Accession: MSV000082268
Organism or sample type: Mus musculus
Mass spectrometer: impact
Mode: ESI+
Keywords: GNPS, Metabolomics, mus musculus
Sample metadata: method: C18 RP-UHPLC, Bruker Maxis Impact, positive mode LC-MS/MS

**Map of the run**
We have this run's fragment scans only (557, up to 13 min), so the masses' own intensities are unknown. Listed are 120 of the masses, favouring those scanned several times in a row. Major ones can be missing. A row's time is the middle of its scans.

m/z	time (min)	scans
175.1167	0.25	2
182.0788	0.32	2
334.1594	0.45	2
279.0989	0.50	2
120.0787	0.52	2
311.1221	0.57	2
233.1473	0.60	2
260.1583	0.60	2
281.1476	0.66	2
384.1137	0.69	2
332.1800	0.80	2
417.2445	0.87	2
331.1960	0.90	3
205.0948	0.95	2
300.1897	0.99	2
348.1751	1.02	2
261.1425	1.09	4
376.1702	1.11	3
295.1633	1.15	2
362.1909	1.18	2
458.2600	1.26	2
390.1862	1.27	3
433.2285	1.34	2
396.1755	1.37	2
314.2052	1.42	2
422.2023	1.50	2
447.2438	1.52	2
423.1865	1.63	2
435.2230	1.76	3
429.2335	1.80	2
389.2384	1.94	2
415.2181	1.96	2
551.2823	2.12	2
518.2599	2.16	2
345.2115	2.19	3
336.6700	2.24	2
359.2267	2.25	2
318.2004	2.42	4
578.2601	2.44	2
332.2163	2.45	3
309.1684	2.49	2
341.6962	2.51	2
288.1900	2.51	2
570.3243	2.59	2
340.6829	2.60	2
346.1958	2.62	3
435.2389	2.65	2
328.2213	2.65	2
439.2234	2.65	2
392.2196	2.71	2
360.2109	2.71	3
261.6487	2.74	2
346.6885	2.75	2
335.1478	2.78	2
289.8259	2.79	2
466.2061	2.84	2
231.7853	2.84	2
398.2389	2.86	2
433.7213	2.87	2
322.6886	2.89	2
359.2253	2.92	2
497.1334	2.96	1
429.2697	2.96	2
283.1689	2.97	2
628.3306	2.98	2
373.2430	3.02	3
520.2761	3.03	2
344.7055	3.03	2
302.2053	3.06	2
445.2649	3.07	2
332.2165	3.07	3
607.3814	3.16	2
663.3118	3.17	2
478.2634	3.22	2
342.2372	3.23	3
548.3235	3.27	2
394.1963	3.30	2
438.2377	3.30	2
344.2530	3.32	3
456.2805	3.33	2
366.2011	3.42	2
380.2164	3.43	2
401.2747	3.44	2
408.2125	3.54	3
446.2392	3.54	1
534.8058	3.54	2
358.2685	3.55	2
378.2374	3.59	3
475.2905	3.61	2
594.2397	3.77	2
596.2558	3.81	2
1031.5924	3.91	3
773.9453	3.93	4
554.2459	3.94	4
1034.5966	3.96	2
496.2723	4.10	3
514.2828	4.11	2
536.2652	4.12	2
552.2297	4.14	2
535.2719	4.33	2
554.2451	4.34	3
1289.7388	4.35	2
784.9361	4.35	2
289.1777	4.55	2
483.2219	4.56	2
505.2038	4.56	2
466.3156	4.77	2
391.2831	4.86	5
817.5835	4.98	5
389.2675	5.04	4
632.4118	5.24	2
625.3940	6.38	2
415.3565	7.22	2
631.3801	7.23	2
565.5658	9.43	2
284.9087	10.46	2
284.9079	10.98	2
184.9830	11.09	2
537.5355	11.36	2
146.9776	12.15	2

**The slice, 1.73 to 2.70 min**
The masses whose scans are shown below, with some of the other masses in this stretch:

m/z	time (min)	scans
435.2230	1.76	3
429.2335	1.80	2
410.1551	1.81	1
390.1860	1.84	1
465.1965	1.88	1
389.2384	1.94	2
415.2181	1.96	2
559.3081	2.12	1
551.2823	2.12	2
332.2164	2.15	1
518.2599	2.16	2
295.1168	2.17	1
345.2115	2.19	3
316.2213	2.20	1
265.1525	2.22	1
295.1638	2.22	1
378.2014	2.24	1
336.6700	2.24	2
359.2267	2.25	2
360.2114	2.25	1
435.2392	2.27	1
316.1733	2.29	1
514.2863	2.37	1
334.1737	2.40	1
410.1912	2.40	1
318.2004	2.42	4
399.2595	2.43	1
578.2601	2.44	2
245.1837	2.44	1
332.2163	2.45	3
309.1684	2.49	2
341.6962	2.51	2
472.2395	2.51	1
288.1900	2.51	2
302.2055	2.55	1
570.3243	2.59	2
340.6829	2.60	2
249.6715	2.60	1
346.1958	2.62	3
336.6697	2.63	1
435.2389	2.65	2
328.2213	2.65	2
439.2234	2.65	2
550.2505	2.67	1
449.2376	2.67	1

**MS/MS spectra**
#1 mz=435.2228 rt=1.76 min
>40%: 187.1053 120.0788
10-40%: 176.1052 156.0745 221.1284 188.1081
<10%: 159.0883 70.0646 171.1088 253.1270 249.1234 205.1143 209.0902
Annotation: Ion C21H31N4O6+, likely [M+H]+ of C21H30N4O6; structure open.
Peak formulas, by exact mass:
m/z 70.0646 C4H8N+
m/z 156.0745 C6H10N3O2+
m/z 176.1052 C11H14NO+
m/z 187.1053 C8H15N2O3+
m/z 209.0902 C10H13N2O3+
m/z 221.1284 C17H17+
m/z 249.1234 C18H17O+
m/z 253.1270 C11H17N4O3+
Possible structures for C21H30N4O6 [M+H]+ (probability):
CC(NC(=O)C1CCCN1C(=O)C(NC(=O)C(N)Cc1ccccc1)C(C)O)C(=O)O (in silico) 21%
other 79%

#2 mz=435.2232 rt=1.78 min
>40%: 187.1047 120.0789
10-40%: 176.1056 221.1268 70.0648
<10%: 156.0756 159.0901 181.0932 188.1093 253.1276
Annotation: Ion C21H31N4O6+, likely [M+H]+ of C21H30N4O6; structure open.
Peak formulas, by exact mass:
m/z 70.0648 C4H8N+
m/z 156.0756 C6H10N3O2+
m/z 159.0901 C10H11N2+
m/z 176.1056 C11H14NO+
m/z 187.1047 C8H15N2O3+
m/z 221.1268 C12H17N2O2+
m/z 253.1276 C11H17N4O3+
Possible structures for C21H30N4O6 [M+H]+ (probability):
CC(NC(=O)C1CCCN1C(=O)C(NC(=O)C(N)Cc1ccccc1)C(C)O)C(=O)O (in silico) 21%
other 79%

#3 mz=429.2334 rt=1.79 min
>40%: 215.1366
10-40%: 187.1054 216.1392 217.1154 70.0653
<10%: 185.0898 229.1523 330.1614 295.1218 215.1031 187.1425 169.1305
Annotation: Ion C19H33N4O7+, likely [M+H]+ of C19H32N4O7; structure open.
Peak formulas, by exact mass:
m/z 70.0653 C4H8N+
m/z 169.1305 C9H17N2O+
m/z 185.0898 C8H13N2O3+
m/z 187.1054 C8H15N2O3+
m/z 187.1425 C9H19N2O2+
m/z 215.1366 C10H19N2O3+
m/z 217.1154 C9H17N2O4+
m/z 229.1523 C11H21N2O3+
m/z 295.1218 C9H19N4O7+
m/z 330.1614 C14H24N3O6+ (C5H9NO lost)
Possible structures for C19H32N4O7 [M+H]+ (probability):
CC(C)C(N)C(=O)NC(CC(=O)O)C(=O)N1CCCC1C(=O)NC(C(=O)O)C(C)C (in silico) 16%
other 84%

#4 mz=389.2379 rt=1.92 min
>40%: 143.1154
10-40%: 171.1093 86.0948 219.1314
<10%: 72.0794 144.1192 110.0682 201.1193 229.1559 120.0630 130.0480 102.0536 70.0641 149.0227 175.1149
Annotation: Ion C17H33N4O6+, likely [M+H]+ of C17H32N4O6; structure open.
Peak formulas, by exact mass:
m/z 70.0641 C4H8N+
m/z 72.0794 C4H10N+
m/z 86.0948 C5H12N+
m/z 102.0536 C4H8NO2+
m/z 130.0480 C5H8NO3+
m/z 143.1154 C7H15N2O+
m/z 149.0227 C8H5O3+
m/z 219.1314 C9H19N2O4+

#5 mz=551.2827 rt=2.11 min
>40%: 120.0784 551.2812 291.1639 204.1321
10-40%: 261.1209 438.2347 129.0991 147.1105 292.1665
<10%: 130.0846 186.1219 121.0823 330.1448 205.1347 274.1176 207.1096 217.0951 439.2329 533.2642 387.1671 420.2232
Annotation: Ion C25H39N6O8+, likely [M+H]+ of C25H38N6O8; structure open. Class: Polypeptides.
Peak formulas, by exact mass:
m/z 130.0846 C6H12NO2+
m/z 186.1219 C8H16N3O2+
m/z 204.1321 C8H18N3O3+
m/z 207.1096 C11H15N2O2+
m/z 217.0951 C12H13N2O2+
m/z 261.1209 C14H17N2O3+
m/z 291.1639 C11H23N4O5+
m/z 330.1448 C22H20NO2+
m/z 533.2642 C25H37N6O7+ (H2O lost)
m/z 551.2812 C25H39N6O8+ (precursor)
Possible structures for C25H38N6O8 [M+H]+ (probability):
CC(=O)NC(C)C(=O)NC(Cc1ccccc1)C(=O)NC(CO)C(=O)NCC(=O)NC(CCCCN)C(=O)O (in silico) 23%
other 77%

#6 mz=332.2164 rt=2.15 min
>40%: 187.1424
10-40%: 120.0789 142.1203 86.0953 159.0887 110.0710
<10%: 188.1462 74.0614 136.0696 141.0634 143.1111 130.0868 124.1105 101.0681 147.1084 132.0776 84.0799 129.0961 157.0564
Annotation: Ion C15H30N3O5+, likely [M+H]+ of C15H29N3O5; structure open.
Peak formulas, by exact mass:
m/z 84.0799 C5H10N+
m/z 86.0953 C5H12N+
m/z 110.0710 C5H8N3+
m/z 124.1105 C8H14N+
m/z 141.0634 C6H9N2O2+
m/z 142.1203 C8H16NO+
m/z 159.0887 C10H11N2+
m/z 187.1424 C9H19N2O2+
Possible structures for C15H29N3O5 [M+H]+ (probability):
Thr-Leu-Val, CC(C)CC(NC(=O)C(N)C(C)O)C(=O)NC(C(=O)O)C(C)C 7%
Thr-Ile-Val, CCC(C)C(NC(=O)C(N)C(C)O)C(=O)NC(C(=O)O)C(C)C 7%
other 86%

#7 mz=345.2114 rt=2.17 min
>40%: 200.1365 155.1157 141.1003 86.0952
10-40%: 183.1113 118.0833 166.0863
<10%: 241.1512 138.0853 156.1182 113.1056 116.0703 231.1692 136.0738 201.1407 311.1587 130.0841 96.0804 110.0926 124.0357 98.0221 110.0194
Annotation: Ion C15H29N4O5+, likely [M+H]+ of C15H28N4O5; structure open.
Peak formulas, by exact mass:
m/z 86.0952 C5H12N+
m/z 96.0804 C6H10N+
m/z 98.0221 C4H4NO2+
m/z 113.1056 C6H13N2+
m/z 116.0703 C5H10NO2+
m/z 130.0841 C6H12NO2+
m/z 138.0853 C3H12N3O3+
m/z 141.1003 C7H13N2O+
m/z 155.1157 C8H15N2O+
m/z 183.1113 C9H15N2O2+
m/z 200.1365 C9H18N3O2+
m/z 231.1692 C11H23N2O3+
m/z 241.1512 C12H21N2O3+
Possible structures for C15H28N4O5 [M+H]+ (probability):
Asn-Leu-Val, CC(C)CC(NC(=O)C(N)CC(N)=O)C(=O)NC(C(=O)O)C(C)C 15%
Asn-Ile-Val, CCC(C)C(NC(=O)C(N)CC(N)=O)C(=O)NC(C(=O)O)C(C)C 11%
other 74%

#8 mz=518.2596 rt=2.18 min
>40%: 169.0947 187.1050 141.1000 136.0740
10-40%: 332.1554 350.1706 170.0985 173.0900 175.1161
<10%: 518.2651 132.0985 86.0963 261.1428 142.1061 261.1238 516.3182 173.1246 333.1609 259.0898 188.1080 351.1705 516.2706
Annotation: Ion C25H36N5O7+, likely [M+H]+ of C25H35N5O7; structure open. Class: Polypeptides.
Peak formulas, by exact mass:
m/z 86.0963 C5H12N+
m/z 141.1000 C7H13N2O+
m/z 169.0947 C8H13N2O2+
m/z 173.0900 C7H13N2O3+
m/z 175.1161 C6H15N4O2+
m/z 187.1050 C8H15N2O3+
m/z 259.0898 C10H15N2O6+
m/z 261.1238 C19H17O+
m/z 261.1428 C11H21N2O5+
m/z 350.1706 C22H24NO3+
Possible structures for C25H35N5O7 [M+H]+ (probability):
CC(N)C(=O)N1CCCC1C(=O)NC(Cc1ccc(O)cc1)C(=O)N1CCCC1C(=O)NC(C)C(=O)O (in silico) 8%
CC(NC(=O)C1CCCN1C(=O)C(C)NC(=O)C1CCCN1C(=O)C(N)Cc1ccc(O)cc1)C(=O)O (in silico) 3%
other 89%

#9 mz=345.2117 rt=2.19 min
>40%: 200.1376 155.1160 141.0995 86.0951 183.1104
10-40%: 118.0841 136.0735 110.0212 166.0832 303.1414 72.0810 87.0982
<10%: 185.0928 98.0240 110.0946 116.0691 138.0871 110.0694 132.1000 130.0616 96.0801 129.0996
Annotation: Ion C15H29N4O5+, likely [M+H]+ of C15H28N4O5; structure open.
Peak formulas, by exact mass:
m/z 72.0810 C4H10N+
m/z 86.0951 C5H12N+
m/z 96.0801 C6H10N+
m/z 110.0694 C5H8N3+
m/z 110.0946 C7H12N+
m/z 116.0691 C5H10NO2+
m/z 118.0841 C5H12NO2+
m/z 129.0996 C6H13N2O+
m/z 132.1000 C6H14NO2+
m/z 138.0871 C3H12N3O3+
m/z 141.0995 C7H13N2O+
m/z 155.1160 C8H15N2O+
m/z 183.1104 C9H15N2O2+
m/z 200.1376 C9H18N3O2+
Possible structures for C15H28N4O5 [M+H]+ (probability):
Asn-Leu-Val, CC(C)CC(NC(=O)C(N)CC(N)=O)C(=O)NC(C(=O)O)C(C)C 15%
Asn-Ile-Val, CCC(C)C(NC(=O)C(N)CC(N)=O)C(=O)NC(C(=O)O)C(C)C 11%
other 74%

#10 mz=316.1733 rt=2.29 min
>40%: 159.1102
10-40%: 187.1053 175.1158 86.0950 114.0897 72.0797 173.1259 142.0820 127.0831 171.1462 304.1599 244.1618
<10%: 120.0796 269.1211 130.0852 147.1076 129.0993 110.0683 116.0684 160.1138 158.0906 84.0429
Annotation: Low-mass fragments fit 116.0684 C5H10NO2+, 86.0950 C5H12N+, 72.0797 C4H10N+. Possible markers: 86.0950 (leucine or isoleucine immonium). Formula: undetermined. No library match.

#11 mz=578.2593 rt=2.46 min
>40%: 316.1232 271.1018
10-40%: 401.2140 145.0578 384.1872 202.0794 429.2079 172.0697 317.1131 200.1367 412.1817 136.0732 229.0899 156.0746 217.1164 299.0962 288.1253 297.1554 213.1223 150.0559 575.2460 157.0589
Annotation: Ion C22H40N7O9S+, likely [M+H]+ of C22H39N7O9S; structure open. Class: Polypeptides.
Peak formulas, by exact mass:
m/z 150.0559 C5H12NO2S+
m/z 156.0746 C6H10N3O2+
m/z 157.0589 C6H9N2O3+
m/z 172.0697 C6H10N3O3+
m/z 200.1367 C9H18N3O2+
m/z 202.0794 C7H12N3O4+
m/z 213.1223 C10H17N2O3+
m/z 271.1018 C10H15N4O5+
m/z 299.0962 C11H15N4O6+
m/z 412.1817 C14H30N5O7S+

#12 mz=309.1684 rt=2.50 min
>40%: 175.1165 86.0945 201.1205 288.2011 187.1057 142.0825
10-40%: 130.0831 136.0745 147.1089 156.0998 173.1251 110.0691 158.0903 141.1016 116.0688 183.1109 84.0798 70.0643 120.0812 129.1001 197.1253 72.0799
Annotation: Low-mass fragments fit 141.1016 C7H13N2O+, 116.0688 C5H10NO2+, 86.0945 C5H12N+, 84.0798 C5H10N+, 72.0799 C4H10N+, 70.0643 C4H8N+. Possible markers: 86.0945 (leucine or isoleucine immonium), 84.0798 (lysine or pipecolate immonium), 70.0643 (proline immonium). Formula: undetermined. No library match.

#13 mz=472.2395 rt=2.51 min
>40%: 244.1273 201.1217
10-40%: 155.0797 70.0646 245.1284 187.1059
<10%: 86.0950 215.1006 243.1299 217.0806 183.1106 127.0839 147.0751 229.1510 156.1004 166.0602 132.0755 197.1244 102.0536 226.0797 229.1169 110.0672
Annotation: Ion C20H34N5O8+, likely [M+H]+ of C20H33N5O8; structure open.
Peak formulas, by exact mass:
m/z 70.0646 C4H8N+
m/z 86.0950 C5H12N+
m/z 102.0536 C4H8NO2+
m/z 132.0755 C4H10N3O2+
m/z 147.0751 C5H11N2O3+
m/z 155.0797 C7H11N2O2+
m/z 156.1004 C8H14NO2+
m/z 166.0602 C7H8N3O2+
m/z 183.1106 C9H15N2O2+
m/z 187.1059 C8H15N2O3+
m/z 201.1217 C9H17N2O3+
m/z 215.1006 C9H15N2O4+
m/z 217.0806 C8H13N2O5+
m/z 226.0797 C9H12N3O4+
m/z 229.1169 C10H17N2O4+
m/z 244.1273 C10H18N3O4+

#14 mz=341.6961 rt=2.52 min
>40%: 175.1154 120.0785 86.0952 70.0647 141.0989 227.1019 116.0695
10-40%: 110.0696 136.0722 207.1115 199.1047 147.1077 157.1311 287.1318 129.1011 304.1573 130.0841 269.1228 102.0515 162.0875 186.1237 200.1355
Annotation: Low-mass fragments fit 116.0695 C5H10NO2+, 86.0952 C5H12N+, 70.0647 C4H8N+. Possible markers: 86.0952 (leucine or isoleucine immonium), 70.0647 (proline immonium). Formula: undetermined. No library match.

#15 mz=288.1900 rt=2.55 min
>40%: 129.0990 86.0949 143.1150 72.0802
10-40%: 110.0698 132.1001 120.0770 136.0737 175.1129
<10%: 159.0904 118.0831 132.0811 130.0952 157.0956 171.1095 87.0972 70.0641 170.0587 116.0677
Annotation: Ion C13H26N3O4+, likely [M+H]+ of C13H25N3O4; structure open.
Peak formulas, by exact mass:
m/z 70.0641 C4H8N+
m/z 72.0802 C4H10N+
m/z 86.0949 C5H12N+
m/z 110.0698 C5H8N3+
m/z 130.0952 C5H12N3O+
m/z 132.1001 C6H14NO2+
m/z 157.0956 C7H13N2O2+
m/z 159.0904 C10H11N2+
Possible structures for C13H25N3O4 [M+H]+ (probability):
Gly-Ile-Val, CCC(C)C(NC(=O)CN)C(=O)NC(C(=O)O)C(C)C 7%
Gly-Val-Ile, CCC(C)C(NC(=O)C(NC(=O)CN)C(C)C)C(=O)O 6%
other 87%

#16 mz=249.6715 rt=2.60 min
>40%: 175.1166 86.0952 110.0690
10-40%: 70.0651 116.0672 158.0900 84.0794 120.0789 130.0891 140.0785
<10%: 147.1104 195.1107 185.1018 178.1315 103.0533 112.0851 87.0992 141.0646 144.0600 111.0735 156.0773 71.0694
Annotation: Formula: undetermined. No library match.

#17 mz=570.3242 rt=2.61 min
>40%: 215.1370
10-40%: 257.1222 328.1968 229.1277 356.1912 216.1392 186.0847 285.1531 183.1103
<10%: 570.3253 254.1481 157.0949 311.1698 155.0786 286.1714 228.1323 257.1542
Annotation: Ion C25H44N7O8+, likely [M+H]+ of C25H43N7O8; structure open. Class: Polypeptides.
Peak formulas, by exact mass:
m/z 157.0949 C7H13N2O2+
m/z 183.1103 C9H15N2O2+
m/z 186.0847 C7H12N3O3+
m/z 215.1370 C10H19N2O3+
m/z 228.1323 C10H18N3O3+
m/z 229.1277 C9H17N4O3+
m/z 254.1481 C12H20N3O3+
m/z 257.1542 C6H21N6O5+
m/z 356.1912 C15H26N5O5+

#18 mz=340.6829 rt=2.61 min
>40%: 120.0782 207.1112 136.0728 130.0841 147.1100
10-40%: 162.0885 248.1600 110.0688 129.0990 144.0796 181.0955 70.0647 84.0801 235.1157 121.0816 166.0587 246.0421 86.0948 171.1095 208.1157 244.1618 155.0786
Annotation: Low-mass fragments fit 86.0948 C5H12N+, 84.0801 C5H10N+, 70.0647 C4H8N+. Possible markers: 84.0801 (lysine or pipecolate immonium), 70.0647 (proline immonium). Formula: undetermined. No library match.

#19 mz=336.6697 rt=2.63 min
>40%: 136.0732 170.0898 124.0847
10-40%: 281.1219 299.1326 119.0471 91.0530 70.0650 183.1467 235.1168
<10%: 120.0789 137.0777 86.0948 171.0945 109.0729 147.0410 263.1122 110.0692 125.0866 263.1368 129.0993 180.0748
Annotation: Low-mass fragments fit 91.0530 C7H7+, 86.0948 C5H12N+, 70.0650 C4H8N+. Possible markers: 91.0530 (benzyl or tropylium). Formula: undetermined. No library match.

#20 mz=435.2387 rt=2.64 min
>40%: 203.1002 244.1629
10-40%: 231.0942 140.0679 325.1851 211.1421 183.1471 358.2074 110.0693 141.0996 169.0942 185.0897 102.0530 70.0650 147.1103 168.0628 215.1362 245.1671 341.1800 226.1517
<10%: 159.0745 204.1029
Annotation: Probably not a sample metabolite as such: magnesium adduct ion, MgC15H38N3O8Na+.

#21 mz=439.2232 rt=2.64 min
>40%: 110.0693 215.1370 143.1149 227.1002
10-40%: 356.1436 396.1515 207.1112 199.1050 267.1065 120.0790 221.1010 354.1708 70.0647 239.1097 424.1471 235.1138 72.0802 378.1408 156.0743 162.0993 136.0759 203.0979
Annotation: Low-mass fragments fit 72.0802 C4H10N+, 70.0647 C4H8N+. Possible markers: 70.0647 (proline immonium). Formula: undetermined. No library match.

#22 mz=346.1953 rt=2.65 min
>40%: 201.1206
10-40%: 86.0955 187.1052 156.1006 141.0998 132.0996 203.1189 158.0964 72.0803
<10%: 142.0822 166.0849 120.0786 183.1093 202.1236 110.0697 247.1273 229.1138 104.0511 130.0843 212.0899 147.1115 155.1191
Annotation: Ion C15H28N3O6+, likely [M+H]+ of C15H27N3O6; structure open.
Peak formulas, by exact mass:
m/z 72.0803 C4H10N+
m/z 86.0955 C5H12N+
m/z 110.0697 C5H8N3+
m/z 130.0843 C6H12NO2+
m/z 132.0996 C6H14NO2+
m/z 141.0998 C7H13N2O+
m/z 156.1006 C8H14NO2+
m/z 166.0849 C9H12NO2+
m/z 187.1052 C8H15N2O3+
m/z 201.1206 C9H17N2O3+
m/z 212.0899 C10H14NO4+
m/z 247.1273 C10H19N2O5+ (C5H9NO lost)
Possible structures for C15H27N3O6 [M+H]+ (probability):
Asp-Ile-Val, CCC(C)C(NC(=O)C(N)CC(=O)O)C(=O)NC(C(=O)O)C(C)C 15%
Asp-Leu-Val, CC(C)CC(NC(=O)C(N)CC(=O)O)C(=O)NC(C(=O)O)C(C)C 12%
other 73%

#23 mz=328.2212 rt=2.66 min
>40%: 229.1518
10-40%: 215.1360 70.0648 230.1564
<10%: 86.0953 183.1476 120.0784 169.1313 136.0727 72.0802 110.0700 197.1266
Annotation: [M+H]+ of C16H29N3O4; a weak lead is CCC(C)C(NC(=O)C1CCCN1C(=O)C(N)C(C)C)C(=O)O or something close to it.
Peak formulas, by exact mass:
m/z 70.0648 C4H8N+
m/z 72.0802 C4H10N+
m/z 86.0953 C5H12N+
m/z 110.0700 C5H8N3+
m/z 169.1313 C9H17N2O+
m/z 183.1476 C10H19N2O+
m/z 197.1266 C10H17N2O2+
m/z 215.1360 C10H19N2O3+
m/z 229.1518 C11H21N2O3+ (C5H9NO lost)
Possible structures for C16H29N3O4 [M+H]+ (probability):
CCC(C)C(NC(=O)C1CCCN1C(=O)C(N)C(C)C)C(=O)O 32%
Diprotin B, CC(C)CC(NC(=O)C1CCCN1C(=O)C(N)C(C)C)C(=O)O 21%
Ile-Pro-Val, CCC(C)C(N)C(=O)N1CCCC1C(=O)NC(C(=O)O)C(C)C 4%
other 43%

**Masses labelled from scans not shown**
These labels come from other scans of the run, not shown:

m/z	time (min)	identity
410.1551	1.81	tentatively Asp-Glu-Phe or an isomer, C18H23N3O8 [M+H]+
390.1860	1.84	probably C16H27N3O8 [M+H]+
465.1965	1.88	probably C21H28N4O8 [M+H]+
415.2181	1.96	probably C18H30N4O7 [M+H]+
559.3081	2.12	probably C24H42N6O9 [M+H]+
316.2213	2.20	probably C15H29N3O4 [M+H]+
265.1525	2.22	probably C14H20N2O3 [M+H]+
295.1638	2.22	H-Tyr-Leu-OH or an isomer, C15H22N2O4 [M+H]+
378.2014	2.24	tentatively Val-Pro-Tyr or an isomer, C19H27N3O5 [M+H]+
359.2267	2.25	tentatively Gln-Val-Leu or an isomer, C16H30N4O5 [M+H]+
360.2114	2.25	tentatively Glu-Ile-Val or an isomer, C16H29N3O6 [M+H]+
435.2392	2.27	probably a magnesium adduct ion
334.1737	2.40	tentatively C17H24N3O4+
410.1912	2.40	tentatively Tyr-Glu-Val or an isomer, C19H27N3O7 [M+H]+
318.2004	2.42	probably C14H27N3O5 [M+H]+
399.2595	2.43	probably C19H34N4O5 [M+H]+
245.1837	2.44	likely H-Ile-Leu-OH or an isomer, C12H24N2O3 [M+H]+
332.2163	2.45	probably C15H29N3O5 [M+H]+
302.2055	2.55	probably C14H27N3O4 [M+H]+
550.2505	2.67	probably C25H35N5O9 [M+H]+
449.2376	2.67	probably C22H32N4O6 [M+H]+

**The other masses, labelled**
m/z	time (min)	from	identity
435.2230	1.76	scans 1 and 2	probably C21H30N4O6 [M+H]+
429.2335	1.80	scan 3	probably C19H32N4O7 [M+H]+
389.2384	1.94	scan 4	probably C17H32N4O6 [M+H]+
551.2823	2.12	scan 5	probably C25H38N6O8 [M+H]+
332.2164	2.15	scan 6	probably C15H29N3O5 [M+H]+
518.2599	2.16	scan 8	probably C25H35N5O7 [M+H]+
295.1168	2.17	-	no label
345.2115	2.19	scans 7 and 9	probably C15H28N4O5 [M+H]+
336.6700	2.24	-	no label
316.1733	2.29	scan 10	no label
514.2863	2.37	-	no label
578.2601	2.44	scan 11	probably C22H39N7O9S [M+H]+
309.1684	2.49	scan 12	no label
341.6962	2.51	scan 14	no label
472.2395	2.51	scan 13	probably C20H33N5O8 [M+H]+
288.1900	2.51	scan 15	probably C13H25N3O4 [M+H]+
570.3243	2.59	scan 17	probably C25H43N7O8 [M+H]+
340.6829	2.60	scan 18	no label
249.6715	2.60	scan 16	no label
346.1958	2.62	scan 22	probably C15H27N3O6 [M+H]+
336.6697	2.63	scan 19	no label
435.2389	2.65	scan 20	probably a magnesium adduct ion
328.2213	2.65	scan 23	tentatively CCC(C)C(NC(=O)C1CCCN1C(=O)C(N)C(C)C)C(=O)O or an isomer, C16H29N3O4 [M+H]+
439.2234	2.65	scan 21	no label